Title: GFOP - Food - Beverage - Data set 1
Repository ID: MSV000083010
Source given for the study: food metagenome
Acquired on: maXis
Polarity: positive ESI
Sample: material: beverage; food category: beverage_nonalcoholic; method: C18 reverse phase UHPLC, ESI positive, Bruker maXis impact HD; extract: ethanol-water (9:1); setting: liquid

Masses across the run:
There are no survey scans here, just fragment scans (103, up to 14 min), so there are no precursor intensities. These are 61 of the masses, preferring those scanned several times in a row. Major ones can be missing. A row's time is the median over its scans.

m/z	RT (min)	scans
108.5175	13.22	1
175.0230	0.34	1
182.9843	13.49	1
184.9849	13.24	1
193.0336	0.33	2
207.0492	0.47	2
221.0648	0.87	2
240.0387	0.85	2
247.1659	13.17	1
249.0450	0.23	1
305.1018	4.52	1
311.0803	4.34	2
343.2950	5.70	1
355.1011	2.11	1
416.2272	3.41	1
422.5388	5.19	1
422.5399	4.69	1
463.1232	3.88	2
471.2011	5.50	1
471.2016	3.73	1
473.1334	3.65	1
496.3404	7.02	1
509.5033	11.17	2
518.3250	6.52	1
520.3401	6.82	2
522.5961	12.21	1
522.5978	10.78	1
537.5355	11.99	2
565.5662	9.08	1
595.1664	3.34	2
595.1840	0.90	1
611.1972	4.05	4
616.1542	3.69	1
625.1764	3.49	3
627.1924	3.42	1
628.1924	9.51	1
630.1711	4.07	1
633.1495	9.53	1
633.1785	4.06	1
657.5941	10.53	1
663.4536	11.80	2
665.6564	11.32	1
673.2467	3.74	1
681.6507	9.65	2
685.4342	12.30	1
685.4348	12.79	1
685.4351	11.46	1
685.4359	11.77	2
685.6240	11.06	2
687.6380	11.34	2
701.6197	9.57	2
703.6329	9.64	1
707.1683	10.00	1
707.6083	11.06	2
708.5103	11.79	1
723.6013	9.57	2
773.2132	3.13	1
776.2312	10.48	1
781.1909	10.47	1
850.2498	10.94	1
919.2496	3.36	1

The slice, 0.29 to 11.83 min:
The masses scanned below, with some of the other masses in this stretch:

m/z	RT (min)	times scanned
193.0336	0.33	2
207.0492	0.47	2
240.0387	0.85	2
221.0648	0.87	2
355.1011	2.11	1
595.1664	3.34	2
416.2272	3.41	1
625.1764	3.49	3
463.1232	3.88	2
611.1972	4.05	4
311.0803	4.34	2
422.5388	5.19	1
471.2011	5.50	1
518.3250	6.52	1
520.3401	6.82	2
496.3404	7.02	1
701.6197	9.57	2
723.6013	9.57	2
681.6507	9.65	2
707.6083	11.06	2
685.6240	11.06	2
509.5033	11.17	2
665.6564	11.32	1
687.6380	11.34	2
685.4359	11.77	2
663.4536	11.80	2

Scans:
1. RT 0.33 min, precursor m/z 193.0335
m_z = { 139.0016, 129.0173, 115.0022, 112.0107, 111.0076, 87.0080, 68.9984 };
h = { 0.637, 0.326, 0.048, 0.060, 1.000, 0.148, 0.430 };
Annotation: Citric acid, C6H8O7, [M+H]+, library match (level 2). SMILES O=C(O)CC(O)(CC(=O)O)C(=O)O. Class: Organic acids and derivatives / Carboxylic acids and derivatives.
Fragment ions:
87.0080 C3H3O3+ (loss of C3H6O4)
111.0076 C5H3O3+
115.0022 C4H3O4+ (loss of C2H6O3)
129.0173 C5H5O4+ (loss of CH2O2 + H2O)

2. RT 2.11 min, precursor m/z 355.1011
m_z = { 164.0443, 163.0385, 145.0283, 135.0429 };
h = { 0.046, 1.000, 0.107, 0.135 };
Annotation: C16H18O9, seen as [M+H]+. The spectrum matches Chlorogenic Acid, O=C(C=Cc1ccc(O)c(O)c1)OC1CC(O)(C(=O)O)CC(O)C1O (MSI level 2). Alternative with the same formula: Cryptochlorogenic acid (O=C(C=Cc1ccc(O)c(O)c1)OC1C(O)CC(O)(C(=O)O)CC1O). Belongs to Organic oxygen compounds > Organooxygen compounds.
Fragment ions:
135.0429 C8H7O2+
145.0283 C9H5O2+
163.0385 C9H7O3+ (loss of C7H12O6)

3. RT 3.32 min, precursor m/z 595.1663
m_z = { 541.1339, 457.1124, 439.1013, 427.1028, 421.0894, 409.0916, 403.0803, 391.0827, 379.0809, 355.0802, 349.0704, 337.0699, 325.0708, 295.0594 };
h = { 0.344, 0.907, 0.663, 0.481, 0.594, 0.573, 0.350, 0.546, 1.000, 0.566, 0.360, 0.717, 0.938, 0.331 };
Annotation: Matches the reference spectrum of Vicenin 2. Formula C27H30O15, ion [M+H]+, structure c1cc(O)ccc1-c1cc(=O)c2c(O)c(C3OC(CO)C(O)C(O)C3O)c(O)c(C3OC(CO)C(O)C(O)C3O)c2o1. Ambiguous: 5,7-dihydroxy-3-(4-hydroxyphenyl)-6,8-bis[3,4,5-trihydroxy-6-(hydroxymethyl)oxan-2-yl]chromen-4-one (O=c1c(-c2ccc(O)cc2)coc2c(C3OC(CO)C(O)C(O)C3O)c(O)c(C3OC(CO)C(O)C(O)C3O)c(O)c12) fits too. Class: Phenylpropanoids and polyketides / Flavonoids.
Fragment ions:
295.0594 C17H11O5+
325.0708 C18H13O6+
337.0699 C19H13O6+
355.0802 C19H15O7+
427.1028 C22H19O9+ (loss of C5H12O6)
457.1124 C23H21O10+ (loss of C4H10O5)
541.1339 C27H25O12+ (loss of 3 H2O)

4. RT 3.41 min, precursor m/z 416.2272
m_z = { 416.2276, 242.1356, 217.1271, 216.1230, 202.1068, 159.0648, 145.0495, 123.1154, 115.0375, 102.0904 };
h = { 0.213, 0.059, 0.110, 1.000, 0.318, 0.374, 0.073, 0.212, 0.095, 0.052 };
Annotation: C20H34NO8+; most likely C20H33NO8 as [M+H]+. No structure assigned. Estimated probability 0.98.
Fragment ions:
102.0904 C5H12NO+
123.1154 C9H15+
145.0495 C6H9O4+
159.0648 C7H11O4+
202.1068 C9H16NO4+
216.1230 C10H18NO4+
416.2276 C20H34NO8+ (precursor)
Possible structures for C20H33NO8 [M+H]+ (probability):
COC(=O)CCC(=O)OCCN1C(C)(C)CC(OC(=O)CCC(=O)O)CC1(C)C (in silico), p=0.17
not listed, p=0.83

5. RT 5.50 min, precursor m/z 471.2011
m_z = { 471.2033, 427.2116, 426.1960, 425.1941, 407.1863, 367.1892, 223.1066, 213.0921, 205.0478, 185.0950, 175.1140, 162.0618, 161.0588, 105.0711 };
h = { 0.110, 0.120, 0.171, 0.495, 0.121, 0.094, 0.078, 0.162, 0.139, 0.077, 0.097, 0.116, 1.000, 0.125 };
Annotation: Limonin, CC1(C)OC2CC(=O)OCC23C1CC(=O)C1(C)C3CCC2(C)C(c3ccoc3)OC(=O)C3OC321 or a close isomer (C26H30O8, [M+H]+). Estimated probability 0.96.
Fragment ions:
161.0588 C10H9O2+
185.0950 C13H13O+
205.0478 C11H9O4+
367.1892 C23H27O4+ (loss of C3H4O4)
425.1941 C25H29O6+ (loss of CH2O2)
427.2116 C25H31O6+ (loss of CO2)
471.2033 C26H31O8+ (precursor)
Possible structures for C26H30O8 [M+H]+ (probability):
Limonin, CC1(C)OC2CC(=O)OCC23C1CC(=O)C1(C)C3CCC2(C)C(c3ccoc3)OC(=O)C3OC321, p=0.42
not listed, p=0.58

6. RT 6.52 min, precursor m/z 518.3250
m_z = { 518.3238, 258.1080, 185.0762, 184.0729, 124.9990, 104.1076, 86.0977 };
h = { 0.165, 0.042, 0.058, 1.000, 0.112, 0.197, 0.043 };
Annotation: Lipid: LPC 18:3 (C26H48NO7P, [M+H]+).
Fragment ions:
104.1076 C5H14NO+
124.9990 C2H6O4P+
184.0729 C5H15NO4P+
258.1080 C8H21NO6P+
518.3238 C26H49NO7P+ (precursor)

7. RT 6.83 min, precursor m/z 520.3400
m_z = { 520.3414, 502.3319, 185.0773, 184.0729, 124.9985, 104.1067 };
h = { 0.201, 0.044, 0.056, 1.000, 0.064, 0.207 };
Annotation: Level 3: LPC 18:2 | C26H50NO7P | [M+H]+.
Fragment ions:
104.1067 C5H14NO+
124.9985 C2H6O4P+
184.0729 C5H15NO4P+
520.3414 C26H51NO7P+ (precursor)

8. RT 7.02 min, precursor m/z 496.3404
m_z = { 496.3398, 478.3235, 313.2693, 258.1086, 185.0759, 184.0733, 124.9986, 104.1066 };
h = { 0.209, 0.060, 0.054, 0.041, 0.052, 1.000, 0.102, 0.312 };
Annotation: Lipid: LPC 16:0 (C24H50NO7P, [M+H]+).
Fragment ions:
104.1066 C5H14NO+
124.9986 C2H6O4P+
184.0733 C5H15NO4P+
258.1086 C8H21NO6P+
496.3398 C24H51NO7P+ (precursor)

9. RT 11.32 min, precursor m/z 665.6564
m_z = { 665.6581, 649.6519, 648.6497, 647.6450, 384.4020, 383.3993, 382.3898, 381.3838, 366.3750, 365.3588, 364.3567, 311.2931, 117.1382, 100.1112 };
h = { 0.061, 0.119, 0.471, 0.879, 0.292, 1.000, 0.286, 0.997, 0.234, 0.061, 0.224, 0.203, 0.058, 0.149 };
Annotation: C42H85N2O3+; most likely C42H84N2O3 as [M+H]+. No structure assigned. Estimated probability 0.99. Class: Fatty Acyls.
Fragment ions:
100.1112 C6H14N+
117.1382 C6H17N2+
311.2931 C20H39O2+
364.3567 C24H46NO+
381.3838 C24H49N2O+
383.3993 C24H51N2O+
647.6450 C42H83N2O2+ (loss of H2O)
665.6581 C42H85N2O3+ (precursor)
Possible structures for C42H84N2O3 [M+H]+ (probability):
CCCCCCCCCCCCCCCCCC(=O)NCCCCCCNC(=O)CCCCCCCCCCC(O)CCCCCC (in silico), p=0.19
not listed, p=0.81

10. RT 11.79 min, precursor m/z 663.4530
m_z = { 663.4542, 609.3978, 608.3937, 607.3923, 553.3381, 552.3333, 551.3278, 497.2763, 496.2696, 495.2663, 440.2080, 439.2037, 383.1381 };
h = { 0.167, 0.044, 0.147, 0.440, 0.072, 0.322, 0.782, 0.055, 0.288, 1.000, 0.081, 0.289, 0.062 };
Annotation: [M+H]+ of Tris(2,4-di-tert-butylphenyl)phosphate (C42H63O4P); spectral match. CC(C)(C)c1ccc(OP(=O)(Oc2ccc(C(C)(C)C)cc2C(C)(C)C)Oc2ccc(C(C)(C)C)cc2C(C)(C)C)c(C(C)(C)C)c1. Class: Organic phosphoric acids and derivatives.
Fragment ions:
383.1381 C22H24O4P+
439.2037 C26H32O4P+
495.2663 C30H40O4P+ (loss of C12H24)
551.3278 C34H48O4P+ (loss of C8H16)
663.4542 C42H64O4P+ (precursor)

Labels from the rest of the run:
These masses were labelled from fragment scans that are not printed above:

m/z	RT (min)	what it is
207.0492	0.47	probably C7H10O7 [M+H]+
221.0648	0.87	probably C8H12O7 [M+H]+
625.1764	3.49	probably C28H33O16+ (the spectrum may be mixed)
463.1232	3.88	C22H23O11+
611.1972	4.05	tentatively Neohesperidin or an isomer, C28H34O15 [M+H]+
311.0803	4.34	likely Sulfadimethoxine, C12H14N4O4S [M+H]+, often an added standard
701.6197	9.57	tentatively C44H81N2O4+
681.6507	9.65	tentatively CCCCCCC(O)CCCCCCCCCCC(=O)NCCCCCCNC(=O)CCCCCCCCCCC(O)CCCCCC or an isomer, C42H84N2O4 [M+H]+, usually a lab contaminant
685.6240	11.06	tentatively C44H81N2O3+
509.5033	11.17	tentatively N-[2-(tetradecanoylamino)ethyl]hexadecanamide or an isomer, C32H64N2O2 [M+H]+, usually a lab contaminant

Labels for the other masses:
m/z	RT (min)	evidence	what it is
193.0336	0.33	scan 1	putatively Citric acid, C6H8O7 [M+H]+
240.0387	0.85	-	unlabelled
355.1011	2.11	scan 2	putatively Chlorogenic Acid or an isomer, C16H18O9 [M+H]+
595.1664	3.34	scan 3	putatively Vicenin 2 or an isomer, C27H30O15 [M+H]+
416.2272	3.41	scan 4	probably C20H33NO8 [M+H]+
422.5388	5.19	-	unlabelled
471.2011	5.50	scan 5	Limonin or an isomer, C26H30O8 [M+H]+
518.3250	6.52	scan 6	LPC 18:3, C26H48NO7P [M+H]+
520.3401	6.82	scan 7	LPC 18:2, C26H50NO7P [M+H]+
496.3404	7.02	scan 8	LPC 16:0, C24H50NO7P [M+H]+
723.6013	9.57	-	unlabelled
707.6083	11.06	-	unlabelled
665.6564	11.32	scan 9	probably C42H84N2O3 [M+H]+
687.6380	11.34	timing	probably [M+Na]+ of the molecule that gives 665.6564 (C42H84N2O3)
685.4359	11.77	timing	probably [M+Na]+ of the molecule that gives 663.4536 (putatively Tris(2,4-di-tert-butylphenyl)phosphate), usually a lab contaminant
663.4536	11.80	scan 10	putatively Tris(2,4-di-tert-butylphenyl)phosphate, C42H63O4P [M+H]+, usually a lab contaminant

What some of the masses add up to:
- At 11.32 min, 2 masses probably come from one molecule, C42H84N2O3: 665.6564 [M+H]+ and 687.6380 [M+Na]+.
- At 11.80 min, 2 masses probably come from one molecule, putatively Tris(2,4-di-tert-butylphenyl)phosphate (C42H63O4P), usually a lab contaminant: 663.4536 [M+H]+ and 685.4359 [M+Na]+.